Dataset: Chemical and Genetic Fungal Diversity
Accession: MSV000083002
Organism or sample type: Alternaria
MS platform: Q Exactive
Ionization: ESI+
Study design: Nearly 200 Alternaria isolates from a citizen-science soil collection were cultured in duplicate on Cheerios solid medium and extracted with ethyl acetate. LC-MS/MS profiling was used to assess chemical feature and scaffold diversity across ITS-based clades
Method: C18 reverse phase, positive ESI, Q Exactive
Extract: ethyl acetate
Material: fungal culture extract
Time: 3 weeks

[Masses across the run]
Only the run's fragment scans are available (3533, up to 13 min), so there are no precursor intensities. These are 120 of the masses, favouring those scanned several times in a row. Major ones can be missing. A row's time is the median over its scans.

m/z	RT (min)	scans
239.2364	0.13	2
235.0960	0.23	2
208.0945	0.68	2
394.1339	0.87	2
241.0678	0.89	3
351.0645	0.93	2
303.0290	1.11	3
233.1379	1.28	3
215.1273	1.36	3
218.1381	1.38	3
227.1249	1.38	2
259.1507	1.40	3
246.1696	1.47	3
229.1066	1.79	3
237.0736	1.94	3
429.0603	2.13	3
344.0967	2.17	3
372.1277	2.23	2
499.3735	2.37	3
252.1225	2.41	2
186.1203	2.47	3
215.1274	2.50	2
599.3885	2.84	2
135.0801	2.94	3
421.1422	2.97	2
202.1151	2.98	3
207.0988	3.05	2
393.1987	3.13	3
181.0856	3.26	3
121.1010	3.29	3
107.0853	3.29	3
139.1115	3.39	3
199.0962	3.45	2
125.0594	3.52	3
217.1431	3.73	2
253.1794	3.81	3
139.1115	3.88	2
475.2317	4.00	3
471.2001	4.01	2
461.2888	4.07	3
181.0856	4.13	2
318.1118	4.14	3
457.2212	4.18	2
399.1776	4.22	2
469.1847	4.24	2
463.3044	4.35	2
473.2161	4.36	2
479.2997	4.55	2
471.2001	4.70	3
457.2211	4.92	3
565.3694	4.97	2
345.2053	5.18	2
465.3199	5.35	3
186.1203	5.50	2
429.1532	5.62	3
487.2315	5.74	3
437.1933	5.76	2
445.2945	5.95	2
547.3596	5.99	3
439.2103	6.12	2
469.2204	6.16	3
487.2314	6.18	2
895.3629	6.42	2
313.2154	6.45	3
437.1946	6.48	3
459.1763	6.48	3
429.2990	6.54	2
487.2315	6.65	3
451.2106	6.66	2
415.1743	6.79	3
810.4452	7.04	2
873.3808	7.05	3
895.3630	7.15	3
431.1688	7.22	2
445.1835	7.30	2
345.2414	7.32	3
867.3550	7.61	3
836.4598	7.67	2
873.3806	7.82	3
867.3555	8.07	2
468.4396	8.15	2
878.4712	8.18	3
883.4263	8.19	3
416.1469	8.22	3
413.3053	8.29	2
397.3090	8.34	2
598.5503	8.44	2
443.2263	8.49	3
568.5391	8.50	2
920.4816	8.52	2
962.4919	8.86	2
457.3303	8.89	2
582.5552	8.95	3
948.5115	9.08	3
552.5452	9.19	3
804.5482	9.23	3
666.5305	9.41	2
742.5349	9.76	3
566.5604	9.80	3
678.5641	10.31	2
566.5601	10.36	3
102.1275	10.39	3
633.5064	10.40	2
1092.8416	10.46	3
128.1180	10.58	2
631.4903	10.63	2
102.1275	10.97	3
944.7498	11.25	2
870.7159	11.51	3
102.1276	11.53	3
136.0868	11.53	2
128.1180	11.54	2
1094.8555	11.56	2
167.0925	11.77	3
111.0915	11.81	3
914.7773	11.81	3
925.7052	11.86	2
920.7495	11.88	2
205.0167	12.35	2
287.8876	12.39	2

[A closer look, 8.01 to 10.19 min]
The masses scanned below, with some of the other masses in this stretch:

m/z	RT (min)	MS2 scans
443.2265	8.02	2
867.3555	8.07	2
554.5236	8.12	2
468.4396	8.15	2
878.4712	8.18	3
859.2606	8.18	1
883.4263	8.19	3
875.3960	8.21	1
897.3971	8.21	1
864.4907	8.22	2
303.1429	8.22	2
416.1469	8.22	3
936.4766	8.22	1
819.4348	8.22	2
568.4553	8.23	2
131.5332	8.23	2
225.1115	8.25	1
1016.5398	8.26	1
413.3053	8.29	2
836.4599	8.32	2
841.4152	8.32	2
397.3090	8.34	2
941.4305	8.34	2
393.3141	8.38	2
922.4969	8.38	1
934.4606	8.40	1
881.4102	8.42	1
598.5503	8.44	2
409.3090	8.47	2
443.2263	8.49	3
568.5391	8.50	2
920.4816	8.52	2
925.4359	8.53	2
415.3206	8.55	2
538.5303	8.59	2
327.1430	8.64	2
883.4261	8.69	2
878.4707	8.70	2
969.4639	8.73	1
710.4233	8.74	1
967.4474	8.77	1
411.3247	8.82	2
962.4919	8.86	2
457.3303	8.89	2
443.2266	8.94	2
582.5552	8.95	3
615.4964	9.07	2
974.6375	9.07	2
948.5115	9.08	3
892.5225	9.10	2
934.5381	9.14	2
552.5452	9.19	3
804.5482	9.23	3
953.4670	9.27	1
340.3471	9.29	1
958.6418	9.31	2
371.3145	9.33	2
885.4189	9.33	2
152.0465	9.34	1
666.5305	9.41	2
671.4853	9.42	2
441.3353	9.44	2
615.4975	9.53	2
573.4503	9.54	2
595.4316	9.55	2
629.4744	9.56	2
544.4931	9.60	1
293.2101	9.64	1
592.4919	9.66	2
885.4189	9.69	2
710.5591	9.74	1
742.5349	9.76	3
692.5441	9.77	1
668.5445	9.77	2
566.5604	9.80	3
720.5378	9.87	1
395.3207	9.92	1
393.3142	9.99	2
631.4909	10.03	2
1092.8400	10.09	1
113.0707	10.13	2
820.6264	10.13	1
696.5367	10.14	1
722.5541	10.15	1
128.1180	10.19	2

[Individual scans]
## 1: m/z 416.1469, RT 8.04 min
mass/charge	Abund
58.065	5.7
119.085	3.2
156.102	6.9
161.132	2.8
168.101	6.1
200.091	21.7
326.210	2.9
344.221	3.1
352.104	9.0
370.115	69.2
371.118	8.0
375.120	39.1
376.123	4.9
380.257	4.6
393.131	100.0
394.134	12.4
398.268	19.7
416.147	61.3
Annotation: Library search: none. Formula: undetermined. By mass alone: 156.102 C8H14NO2+, 58.065 C3H8N+.

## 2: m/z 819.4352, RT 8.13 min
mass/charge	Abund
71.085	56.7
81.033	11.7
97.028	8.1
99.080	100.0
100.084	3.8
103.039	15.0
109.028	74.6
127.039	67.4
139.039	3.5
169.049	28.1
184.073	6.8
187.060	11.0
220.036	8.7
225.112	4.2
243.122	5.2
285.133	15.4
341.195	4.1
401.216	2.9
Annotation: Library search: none. Formula: undetermined. By mass alone: 169.049 C8H9O4+, 127.039 C6H7O3+, 109.028 C6H5O2+, 103.039 C4H7O3+, 99.080 C6H11O+, 97.028 C5H5O2+, 81.033 C5H5O+, 71.085 C5H11+.

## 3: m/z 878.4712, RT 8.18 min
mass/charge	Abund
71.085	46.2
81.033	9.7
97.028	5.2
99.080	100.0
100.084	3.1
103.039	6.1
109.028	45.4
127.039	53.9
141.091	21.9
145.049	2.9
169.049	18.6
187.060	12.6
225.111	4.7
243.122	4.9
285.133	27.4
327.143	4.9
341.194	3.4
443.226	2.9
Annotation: Likely formula C42H68O18 ([M+NH4]+, ion C42H72NO18+). Confidence 0.81.
Peaks: 71.085: C5H11+; 81.033: C5H5O+; 97.028: C5H5O2+; 99.080: C6H11O+; 103.039: C4H7O3+; 109.028: C6H5O2+; 127.039: C6H7O3+; 141.091: C8H13O2+; 169.049: C8H9O4+; 187.060: C8H11O5+; 225.111: C12H17O4+; 243.122: C12H19O5+; 285.133: C14H21O6+; 327.143: C16H23O7+

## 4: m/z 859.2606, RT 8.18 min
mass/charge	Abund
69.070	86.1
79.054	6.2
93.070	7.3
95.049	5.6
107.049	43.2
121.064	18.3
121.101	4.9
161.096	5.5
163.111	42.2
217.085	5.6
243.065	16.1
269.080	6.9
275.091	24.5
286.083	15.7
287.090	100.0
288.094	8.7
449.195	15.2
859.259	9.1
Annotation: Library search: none. Formula: undetermined. By mass alone: 163.111 C11H15O+, 121.064 C8H9O+, 107.049 C7H7O+, 95.049 C6H7O+, 93.070 C7H9+, 79.054 C6H7+, 69.070 C5H9+.

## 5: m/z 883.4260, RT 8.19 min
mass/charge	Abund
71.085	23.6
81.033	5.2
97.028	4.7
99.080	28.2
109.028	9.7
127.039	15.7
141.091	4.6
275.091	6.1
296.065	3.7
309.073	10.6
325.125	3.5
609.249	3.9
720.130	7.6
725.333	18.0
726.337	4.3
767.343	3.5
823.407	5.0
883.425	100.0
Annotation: Appears at about the same time as scan 3, and the two masses fit one molecule, C42H68O18, as [M+NH4]+ there and [M+Na]+ here. So this ion is probably C42H68NaO18+.
Peaks: 71.085: C5H11+; 81.033: C5H5O+; 97.028: C5H5O2+; 99.080: C6H11O+; 109.028: C6H5O2+; 127.039: C6H7O3+; 141.091: C8H13O2+; 275.091: C15H15O5+; 296.065: C15H13NaO5+•; 309.073: C16H14NaO5+; 325.125: C14H22NaO7+; 609.249: C28H42NaO13+; 725.333: C34H54NaO15+ loss of C8H14O3; 767.343: C36H56NaO16+ loss of C6H12O2; 823.407: C40H64NaO16+ loss of C2H4O2; 883.425: C42H68NaO18+ (precursor)

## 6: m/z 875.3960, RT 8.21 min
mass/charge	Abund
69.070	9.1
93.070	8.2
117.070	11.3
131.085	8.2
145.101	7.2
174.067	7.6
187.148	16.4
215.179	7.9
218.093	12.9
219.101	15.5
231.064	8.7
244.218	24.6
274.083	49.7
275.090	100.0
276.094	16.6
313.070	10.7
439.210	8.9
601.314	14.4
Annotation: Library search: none. Formula: undetermined. By mass alone: 145.101 C11H13+, 131.085 C10H11+, 117.070 C9H9+, 93.070 C7H9+, 69.070 C5H9+.

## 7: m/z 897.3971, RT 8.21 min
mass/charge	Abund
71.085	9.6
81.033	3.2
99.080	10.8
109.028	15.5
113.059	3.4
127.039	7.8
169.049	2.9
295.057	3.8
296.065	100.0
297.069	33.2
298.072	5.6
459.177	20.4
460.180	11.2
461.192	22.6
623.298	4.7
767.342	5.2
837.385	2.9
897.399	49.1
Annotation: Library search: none. Formula: undetermined. By mass alone: 127.039 C6H7O3+, 109.028 C6H5O2+, 99.080 C6H11O+, 71.085 C5H11+.

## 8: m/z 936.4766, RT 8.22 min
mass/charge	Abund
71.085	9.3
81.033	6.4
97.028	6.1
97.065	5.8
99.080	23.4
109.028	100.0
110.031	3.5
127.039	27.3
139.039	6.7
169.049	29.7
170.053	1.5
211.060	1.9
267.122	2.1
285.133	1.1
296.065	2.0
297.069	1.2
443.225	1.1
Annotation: Tentative composition C44H74NO20+. Confidence 0.70.
Peaks: 71.085: C5H11+; 81.033: C5H5O+; 97.028: C5H5O2+; 97.065: C6H9O+; 99.080: C6H11O+; 109.028: C6H5O2+; 127.039: C6H7O3+; 139.039: C7H7O3+; 169.049: C8H9O4+

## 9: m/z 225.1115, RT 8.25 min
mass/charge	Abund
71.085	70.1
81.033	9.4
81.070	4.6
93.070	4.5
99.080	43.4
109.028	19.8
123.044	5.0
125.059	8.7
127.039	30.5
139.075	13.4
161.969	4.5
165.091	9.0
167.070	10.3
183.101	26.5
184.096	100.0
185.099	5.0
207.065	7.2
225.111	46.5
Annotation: Likely formula C12H16O4 ([M+H]+, ion C12H17O4+). Confidence 0.89.
Peaks: 71.085: C5H11+ loss of C7H6O4; 81.033: C5H5O+ loss of C7H12O3; 81.070: C6H9+ loss of C6H8O4; 93.070: C7H9+ loss of C5H8O4; 99.080: C6H11O+ loss of C6H6O3; 109.028: C6H5O2+ loss of C6H12O2; 123.044: C7H7O2+ loss of C5H10O2; 125.059: C7H9O2+ loss of C5H8O2; 127.039: C6H7O3+ loss of C6H10O; 139.075: C8H11O2+ loss of C4H6O2; 165.091: C10H13O2+ loss of C2H4O2; 167.070: C9H11O3+ loss of C3H6O; 183.101: C10H15O3+ loss of C2H2O; 225.111: C12H17O4+ (precursor)

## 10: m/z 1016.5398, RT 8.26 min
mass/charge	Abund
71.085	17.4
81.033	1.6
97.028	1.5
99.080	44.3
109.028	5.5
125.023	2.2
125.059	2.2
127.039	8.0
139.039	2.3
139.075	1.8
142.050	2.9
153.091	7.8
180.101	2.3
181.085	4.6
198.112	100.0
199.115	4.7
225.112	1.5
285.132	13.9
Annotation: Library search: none. Formula: undetermined. By mass alone: 127.039 C6H7O3+, 109.028 C6H5O2+, 99.080 C6H11O+, 71.085 C5H11+.

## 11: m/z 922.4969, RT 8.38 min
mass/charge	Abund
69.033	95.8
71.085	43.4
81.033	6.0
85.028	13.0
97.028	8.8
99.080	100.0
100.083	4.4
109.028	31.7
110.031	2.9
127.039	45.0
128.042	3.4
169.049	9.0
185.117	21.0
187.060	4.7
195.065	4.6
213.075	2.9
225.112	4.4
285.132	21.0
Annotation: Tentative composition C44H76NO19+. Confidence 0.56.
Peaks: 69.033: C4H5O+; 71.085: C5H11+; 81.033: C5H5O+; 85.028: C4H5O2+; 97.028: C5H5O2+; 99.080: C6H11O+; 109.028: C6H5O2+; 127.039: C6H7O3+; 169.049: C8H9O4+; 185.117: C10H17O3+; 187.060: C8H11O5+; 195.065: C10H11O4+; 225.112: C12H17O4+; 285.132: C14H21O6+

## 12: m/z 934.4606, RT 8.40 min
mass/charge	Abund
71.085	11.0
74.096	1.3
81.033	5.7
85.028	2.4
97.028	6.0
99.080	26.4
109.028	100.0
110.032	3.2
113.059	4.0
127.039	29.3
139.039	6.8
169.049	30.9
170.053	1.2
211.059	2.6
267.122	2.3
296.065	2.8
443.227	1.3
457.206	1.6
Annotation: Tentative composition C44H72NO20+. Confidence 0.58.
Peaks: 71.085: C5H11+; 81.033: C5H5O+; 97.028: C5H5O2+; 99.080: C6H11O+; 109.028: C6H5O2+; 127.039: C6H7O3+; 139.039: C7H7O3+; 169.049: C8H9O4+

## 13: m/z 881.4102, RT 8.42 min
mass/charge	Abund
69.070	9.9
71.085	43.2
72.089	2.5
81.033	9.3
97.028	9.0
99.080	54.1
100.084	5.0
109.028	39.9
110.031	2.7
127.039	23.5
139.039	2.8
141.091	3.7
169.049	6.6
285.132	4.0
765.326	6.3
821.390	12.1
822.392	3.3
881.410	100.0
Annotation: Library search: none. Formula: undetermined. Precursor loses C2H4O2 to 821.390. By mass alone: 169.049 C8H9O4+, 141.091 C8H13O2+, 139.039 C7H7O3+, 127.039 C6H7O3+, 109.028 C6H5O2+, 99.080 C6H11O+, 97.028 C5H5O2+, 81.033 C5H5O+, 71.085 C5H11+, 69.070 C5H9+.

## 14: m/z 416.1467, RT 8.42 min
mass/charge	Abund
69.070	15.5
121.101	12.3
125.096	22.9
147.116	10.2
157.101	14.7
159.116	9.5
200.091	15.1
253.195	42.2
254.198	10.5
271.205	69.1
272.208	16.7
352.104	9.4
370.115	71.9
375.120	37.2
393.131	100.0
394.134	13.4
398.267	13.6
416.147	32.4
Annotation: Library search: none. Formula: undetermined. By mass alone: 159.116 C12H15+, 157.101 C12H13+, 147.116 C11H15+, 125.096 C8H13O+, 69.070 C5H9+.

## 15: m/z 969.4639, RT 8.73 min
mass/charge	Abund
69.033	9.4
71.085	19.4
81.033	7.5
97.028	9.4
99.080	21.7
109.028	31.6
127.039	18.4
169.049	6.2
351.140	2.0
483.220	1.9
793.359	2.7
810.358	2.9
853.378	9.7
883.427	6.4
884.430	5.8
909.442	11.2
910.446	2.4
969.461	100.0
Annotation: Tentative composition C46H74NaO20+. Confidence 0.51.
Peaks: 69.033: C4H5O+; 71.085: C5H11+; 81.033: C5H5O+; 97.028: C5H5O2+; 99.080: C6H11O+; 109.028: C6H5O2+; 127.039: C6H7O3+; 169.049: C8H9O4+; 351.140: C16H24NaO7+; 483.220: C22H36NaO10+; 793.359: C38H58NaO16+ loss of C8H16O4; 853.378: C40H62NaO18+ loss of C6H12O2; 883.427: C42H68NaO18+ loss of C4H6O2; 909.442: C44H70NaO18+ loss of C2H4O2; 969.461: C46H74NaO20+ (precursor)

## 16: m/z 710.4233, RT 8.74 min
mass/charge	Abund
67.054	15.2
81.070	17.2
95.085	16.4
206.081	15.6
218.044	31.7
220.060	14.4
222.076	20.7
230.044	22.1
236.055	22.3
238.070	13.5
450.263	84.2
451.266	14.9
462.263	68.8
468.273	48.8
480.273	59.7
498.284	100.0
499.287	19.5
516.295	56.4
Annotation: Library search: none. Formula: undetermined. By mass alone: 95.085 C7H11+, 81.070 C6H9+, 67.054 C5H7+.

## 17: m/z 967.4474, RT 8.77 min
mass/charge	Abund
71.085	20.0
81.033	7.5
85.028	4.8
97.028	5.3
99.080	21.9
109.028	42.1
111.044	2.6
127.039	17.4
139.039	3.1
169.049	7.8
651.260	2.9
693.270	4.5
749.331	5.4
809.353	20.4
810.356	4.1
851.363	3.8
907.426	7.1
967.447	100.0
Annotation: Tentative composition C46H72NaO20+. Confidence 0.64.
Peaks: 71.085: C5H11+; 81.033: C5H5O+; 85.028: C4H5O2+; 97.028: C5H5O2+; 99.080: C6H11O+; 109.028: C6H5O2+; 111.044: C6H7O2+; 127.039: C6H7O3+; 139.039: C7H7O3+; 169.049: C8H9O4+; 651.260: C30H44NaO14+; 693.270: C32H46NaO15+; 809.353: C38H58NaO17+ loss of C8H14O3; 851.363: C40H60NaO18+ loss of C6H12O2; 907.426: C44H68NaO18+ loss of C2H4O2; 967.447: C46H72NaO20+ (precursor)

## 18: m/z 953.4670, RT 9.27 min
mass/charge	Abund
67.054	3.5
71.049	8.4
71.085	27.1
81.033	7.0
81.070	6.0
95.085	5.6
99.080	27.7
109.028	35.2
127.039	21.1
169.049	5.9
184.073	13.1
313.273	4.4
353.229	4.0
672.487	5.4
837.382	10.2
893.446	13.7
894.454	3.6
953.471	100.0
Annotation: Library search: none. Formula: undetermined. Precursor loses C2H4O2 to 893.446. By mass alone: 169.049 C8H9O4+, 127.039 C6H7O3+, 109.028 C6H5O2+, 99.080 C6H11O+, 95.085 C7H11+, 81.070 C6H9+, 81.033 C5H5O+, 71.085 C5H11+, 71.049 C4H7O+, 67.054 C5H7+.

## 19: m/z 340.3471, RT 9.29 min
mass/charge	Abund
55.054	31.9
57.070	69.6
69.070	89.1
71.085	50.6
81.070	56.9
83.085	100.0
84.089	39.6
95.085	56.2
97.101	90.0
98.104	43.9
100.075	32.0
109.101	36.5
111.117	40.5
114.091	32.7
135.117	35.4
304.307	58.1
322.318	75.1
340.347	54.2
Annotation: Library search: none. Formula: undetermined. By mass alone: 135.117 C10H15+, 114.091 C6H12NO+, 111.117 C8H15+, 109.101 C8H13+, 100.075 C5H10NO+, 97.101 C7H13+, 95.085 C7H11+, 83.085 C6H11+, 81.070 C6H9+, 71.085 C5H11+, 69.070 C5H9+, 57.070 C4H9+, 55.054 C4H7+.

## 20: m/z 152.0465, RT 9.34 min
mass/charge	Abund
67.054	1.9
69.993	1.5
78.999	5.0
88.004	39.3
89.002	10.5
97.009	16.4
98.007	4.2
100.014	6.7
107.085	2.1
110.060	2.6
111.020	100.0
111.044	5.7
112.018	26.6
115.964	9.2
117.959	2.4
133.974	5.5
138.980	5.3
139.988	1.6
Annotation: Tentative composition C6H11KNO+. This ion alone may not settle the call. Confidence 0.54.
Peaks: 111.020: C4H8KO+ loss of C2H3N

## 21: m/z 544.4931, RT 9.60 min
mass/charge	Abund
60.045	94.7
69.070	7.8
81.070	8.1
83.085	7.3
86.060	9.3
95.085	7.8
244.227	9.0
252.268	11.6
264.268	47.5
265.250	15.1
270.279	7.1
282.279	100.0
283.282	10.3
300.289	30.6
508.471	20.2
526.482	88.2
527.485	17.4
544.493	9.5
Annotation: Tentatively the lipid Cer 32:0;O4 (C32H65NO5, [M+H]+). Confidence 0.59.
Peaks: 60.045: C2H6NO+; 69.070: C5H9+; 81.070: C6H9+; 83.085: C6H11+; 86.060: C4H8NO+; 95.085: C7H11+; 244.227: C14H30NO2+; 252.268: C17H34N+; 264.268: C18H34N+; 270.279: C17H36NO+; 282.279: C18H36NO+; 300.289: C18H38NO2+; 508.471: C32H62NO3+ loss of 2 H2O; 526.482: C32H64NO4+ loss of H2O; 544.493: C32H66NO5+ (precursor)

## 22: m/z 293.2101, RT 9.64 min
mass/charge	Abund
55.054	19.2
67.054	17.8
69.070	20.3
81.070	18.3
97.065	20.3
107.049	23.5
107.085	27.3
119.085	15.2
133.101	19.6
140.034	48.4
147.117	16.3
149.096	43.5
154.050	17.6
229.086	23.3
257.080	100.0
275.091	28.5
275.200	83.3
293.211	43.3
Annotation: Composition C18H29O3+; not identified further. Confidence 0.99.
Peaks: 55.054: C4H7+; 67.054: C5H7+; 69.070: C5H9+; 81.070: C6H9+; 97.065: C6H9O+ loss of C12H20O2; 107.049: C7H7O+ loss of C11H22O2; 107.085: C8H11+ loss of C10H18O3; 119.085: C9H11+ loss of C9H18O3; 133.101: C10H13+ loss of C8H16O3; 147.117: C11H15+ loss of C7H14O3; 149.096: C10H13O+ loss of C8H16O2; 275.200: C18H27O2+ loss of H2O; 293.211: C18H29O3+ (precursor)

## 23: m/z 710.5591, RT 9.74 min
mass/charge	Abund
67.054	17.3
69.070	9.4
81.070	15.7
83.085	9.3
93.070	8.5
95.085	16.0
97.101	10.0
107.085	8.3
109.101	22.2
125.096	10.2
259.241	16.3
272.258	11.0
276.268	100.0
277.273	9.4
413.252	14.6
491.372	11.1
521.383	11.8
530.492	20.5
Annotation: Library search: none. Formula candidates: C38H82NO6P2+ 0.19. By mass alone: 125.096 C8H13O+, 109.101 C8H13+, 107.085 C8H11+, 97.101 C7H13+, 95.085 C7H11+, 93.070 C7H9+, 83.085 C6H11+, 81.070 C6H9+, 69.070 C5H9+, 67.054 C5H7+.

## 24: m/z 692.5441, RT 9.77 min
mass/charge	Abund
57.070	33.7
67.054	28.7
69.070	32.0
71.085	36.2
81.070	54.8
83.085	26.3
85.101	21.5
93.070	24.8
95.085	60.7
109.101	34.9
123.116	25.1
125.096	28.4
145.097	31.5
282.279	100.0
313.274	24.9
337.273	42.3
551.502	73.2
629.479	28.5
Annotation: Tentative composition C39H75NNaO7+. This ion alone may not settle the call. Confidence 0.84.
Peaks: 57.070: C4H9+; 67.054: C5H7+; 69.070: C5H9+; 71.085: C5H11+; 81.070: C6H9+; 83.085: C6H11+; 85.101: C6H13+; 93.070: C7H9+; 95.085: C7H11+; 109.101: C8H13+; 123.116: C9H15+; 125.096: C8H13O+; 282.279: C18H36NO+; 313.274: C19H37O3+; 337.273: C21H37O3+; 551.502: C35H67O4+ loss of C4H8NNaO3

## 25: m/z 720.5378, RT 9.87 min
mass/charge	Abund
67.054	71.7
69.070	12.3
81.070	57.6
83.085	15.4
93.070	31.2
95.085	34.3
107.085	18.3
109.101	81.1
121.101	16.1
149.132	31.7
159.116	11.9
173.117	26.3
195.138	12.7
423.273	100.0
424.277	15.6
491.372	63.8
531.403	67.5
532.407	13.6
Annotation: Likely formula C42H70O8 ([M+NH4]+, ion C42H74NO8+). Confidence 0.76.
Peaks: 67.054: C5H7+; 69.070: C5H9+; 81.070: C6H9+; 83.085: C6H11+; 93.070: C7H9+; 95.085: C7H11+; 107.085: C8H11+; 109.101: C8H13+; 149.132: C11H17+; 159.116: C12H15+; 173.117: C9H17O3+; 195.138: C12H19O2+; 423.273: C24H39O6+; 491.372: C30H51O5+; 531.403: C33H55O5+ loss of C9H19NO3

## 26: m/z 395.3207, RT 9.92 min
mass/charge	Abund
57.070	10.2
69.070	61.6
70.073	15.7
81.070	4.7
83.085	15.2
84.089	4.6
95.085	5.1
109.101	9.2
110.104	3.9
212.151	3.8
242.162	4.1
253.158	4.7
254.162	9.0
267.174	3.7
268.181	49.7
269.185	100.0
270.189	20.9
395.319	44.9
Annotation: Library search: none. Formula: undetermined. By mass alone: 109.101 C8H13+, 95.085 C7H11+, 83.085 C6H11+, 69.070 C5H9+, 57.070 C4H9+.

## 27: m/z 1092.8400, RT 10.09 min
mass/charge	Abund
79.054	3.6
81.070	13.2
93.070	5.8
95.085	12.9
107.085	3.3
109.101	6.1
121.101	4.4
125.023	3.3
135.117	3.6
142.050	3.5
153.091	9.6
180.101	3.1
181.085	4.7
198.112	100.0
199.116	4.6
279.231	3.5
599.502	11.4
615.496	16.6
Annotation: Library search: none. Formula: undetermined. By mass alone: 109.101 C8H13+, 95.085 C7H11+, 93.070 C7H9+, 81.070 C6H9+.

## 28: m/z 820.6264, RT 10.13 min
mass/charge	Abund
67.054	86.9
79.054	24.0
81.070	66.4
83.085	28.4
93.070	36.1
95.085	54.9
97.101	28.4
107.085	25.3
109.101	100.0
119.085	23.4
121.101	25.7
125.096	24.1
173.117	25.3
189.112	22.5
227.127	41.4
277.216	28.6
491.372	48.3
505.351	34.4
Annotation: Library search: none. Formula: undetermined. By mass alone: 173.117 C9H17O3+, 125.096 C8H13O+, 119.085 C9H11+, 109.101 C8H13+, 107.085 C8H11+, 97.101 C7H13+, 95.085 C7H11+, 93.070 C7H9+, 83.085 C6H11+, 81.070 C6H9+, 79.054 C6H7+, 67.054 C5H7+.

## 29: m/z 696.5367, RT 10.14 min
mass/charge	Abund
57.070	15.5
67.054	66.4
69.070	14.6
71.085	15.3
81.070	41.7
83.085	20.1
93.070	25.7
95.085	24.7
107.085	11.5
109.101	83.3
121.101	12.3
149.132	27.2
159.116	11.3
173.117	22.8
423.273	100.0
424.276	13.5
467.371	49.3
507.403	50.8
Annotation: Tentative composition C40H74NO8+.
Peaks: 57.070: C4H9+; 67.054: C5H7+; 69.070: C5H9+; 71.085: C5H11+; 81.070: C6H9+; 83.085: C6H11+; 93.070: C7H9+; 95.085: C7H11+; 107.085: C8H11+; 109.101: C8H13+; 149.132: C11H17+; 159.116: C12H15+; 173.117: C9H17O3+; 423.273: C24H39O6+; 467.371: C28H51O5+; 507.403: C31H55O5+ loss of C9H19NO3

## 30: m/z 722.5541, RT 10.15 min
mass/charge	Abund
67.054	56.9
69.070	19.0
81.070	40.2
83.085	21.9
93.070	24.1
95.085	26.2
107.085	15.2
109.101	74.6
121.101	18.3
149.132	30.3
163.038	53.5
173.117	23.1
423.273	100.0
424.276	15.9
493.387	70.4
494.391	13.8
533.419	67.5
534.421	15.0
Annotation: Tentative composition C42H76NO8+.
Peaks: 67.054: C5H7+; 69.070: C5H9+; 81.070: C6H9+; 83.085: C6H11+; 93.070: C7H9+; 95.085: C7H11+; 107.085: C8H11+; 109.101: C8H13+; 149.132: C11H17+; 163.038: C9H7O3+; 173.117: C9H17O3+; 423.273: C24H39O6+; 493.387: C30H53O5+; 533.419: C33H57O5+ loss of C9H19NO3

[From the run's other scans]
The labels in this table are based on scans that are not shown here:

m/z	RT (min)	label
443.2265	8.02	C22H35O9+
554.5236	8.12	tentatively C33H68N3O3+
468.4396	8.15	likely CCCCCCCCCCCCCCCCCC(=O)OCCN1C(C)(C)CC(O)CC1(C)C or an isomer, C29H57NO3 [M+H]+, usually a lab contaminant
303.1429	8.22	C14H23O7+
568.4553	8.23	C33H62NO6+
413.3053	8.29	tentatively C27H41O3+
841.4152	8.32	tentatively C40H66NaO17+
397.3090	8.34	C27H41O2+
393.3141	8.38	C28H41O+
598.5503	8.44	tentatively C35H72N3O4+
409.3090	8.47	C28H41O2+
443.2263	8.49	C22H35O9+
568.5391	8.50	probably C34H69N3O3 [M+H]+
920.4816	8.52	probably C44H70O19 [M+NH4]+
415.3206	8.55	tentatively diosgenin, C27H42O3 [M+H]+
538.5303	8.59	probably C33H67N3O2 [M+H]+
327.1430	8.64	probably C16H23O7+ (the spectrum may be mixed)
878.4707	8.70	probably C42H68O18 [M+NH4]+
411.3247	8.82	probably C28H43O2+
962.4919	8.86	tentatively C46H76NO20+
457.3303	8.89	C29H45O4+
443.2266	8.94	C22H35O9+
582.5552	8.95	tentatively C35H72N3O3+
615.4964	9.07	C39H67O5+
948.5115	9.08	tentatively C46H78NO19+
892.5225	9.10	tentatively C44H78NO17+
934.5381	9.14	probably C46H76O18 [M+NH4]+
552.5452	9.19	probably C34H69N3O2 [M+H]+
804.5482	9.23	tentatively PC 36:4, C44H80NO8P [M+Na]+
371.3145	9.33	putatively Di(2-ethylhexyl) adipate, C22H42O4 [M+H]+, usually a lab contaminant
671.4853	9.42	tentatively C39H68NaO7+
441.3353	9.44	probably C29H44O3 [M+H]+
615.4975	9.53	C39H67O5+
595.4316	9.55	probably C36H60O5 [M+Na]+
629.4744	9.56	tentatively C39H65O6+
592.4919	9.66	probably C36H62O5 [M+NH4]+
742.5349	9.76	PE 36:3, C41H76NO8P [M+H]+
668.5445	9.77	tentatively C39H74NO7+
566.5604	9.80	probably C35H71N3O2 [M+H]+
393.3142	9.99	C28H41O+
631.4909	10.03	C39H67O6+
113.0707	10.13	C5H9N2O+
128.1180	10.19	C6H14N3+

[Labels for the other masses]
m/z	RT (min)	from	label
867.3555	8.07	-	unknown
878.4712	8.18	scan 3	probably C42H68O18 [M+NH4]+
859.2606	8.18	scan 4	unknown
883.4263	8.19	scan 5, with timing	probably [M+Na]+ of the molecule that gives 878.4712 (C42H68O18)
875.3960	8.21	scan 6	unknown
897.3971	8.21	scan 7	unknown
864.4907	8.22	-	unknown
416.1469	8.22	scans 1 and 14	unknown
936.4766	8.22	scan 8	tentatively C44H74NO20+
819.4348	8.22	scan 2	unknown
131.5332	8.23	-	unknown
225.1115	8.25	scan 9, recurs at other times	probably C12H16O4 [M+H]+ (perhaps background, or a peak's tail)
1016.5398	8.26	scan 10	unknown
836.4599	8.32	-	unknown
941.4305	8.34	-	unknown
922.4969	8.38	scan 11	tentatively C44H76NO19+
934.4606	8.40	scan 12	tentatively C44H72NO20+
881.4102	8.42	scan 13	unknown
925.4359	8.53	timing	probably [M+Na]+ of the molecule that gives 920.4816 (C44H70O19)
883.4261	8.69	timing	probably [M+Na]+ of the molecule that gives 878.4707 (C42H68O18)
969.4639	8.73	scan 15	tentatively C46H74NaO20+
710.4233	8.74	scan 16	unknown
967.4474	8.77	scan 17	tentatively C46H72NaO20+
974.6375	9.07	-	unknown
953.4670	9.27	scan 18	unknown
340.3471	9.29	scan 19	unknown
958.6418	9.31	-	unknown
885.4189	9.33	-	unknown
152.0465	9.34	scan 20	tentatively C6H11KNO+
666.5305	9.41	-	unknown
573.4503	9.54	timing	probably [M+H]+ of the molecule that gives 595.4316 (C36H60O5)
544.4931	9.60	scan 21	tentatively Cer 32:0;O4, C32H65NO5 [M+H]+
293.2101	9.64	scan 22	C18H29O3+
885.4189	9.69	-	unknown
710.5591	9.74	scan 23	unknown
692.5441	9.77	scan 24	tentatively C39H75NNaO7+
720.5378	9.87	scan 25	probably C42H70O8 [M+NH4]+
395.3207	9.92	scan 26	unknown
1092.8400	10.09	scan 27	unknown
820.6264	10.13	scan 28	unknown
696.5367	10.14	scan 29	tentatively C40H74NO8+
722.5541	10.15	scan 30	tentatively C42H76NO8+

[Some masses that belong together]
- At 8.18 min, 2 masses probably come from one molecule, C42H68O18: 878.4712 [M+NH4]+ and 883.4263 [M+Na]+.
- At 8.52 min, 2 masses probably come from one molecule, C44H70O19: 920.4816 [M+NH4]+ and 925.4359 [M+Na]+.
- At 8.70 min, 2 masses probably come from one molecule, C42H68O18: 878.4707 [M+NH4]+ and 883.4261 [M+Na]+.
- At 9.55 min, 2 masses probably come from one molecule, C36H60O5: 595.4316 [M+Na]+ and 573.4503 [M+H]+.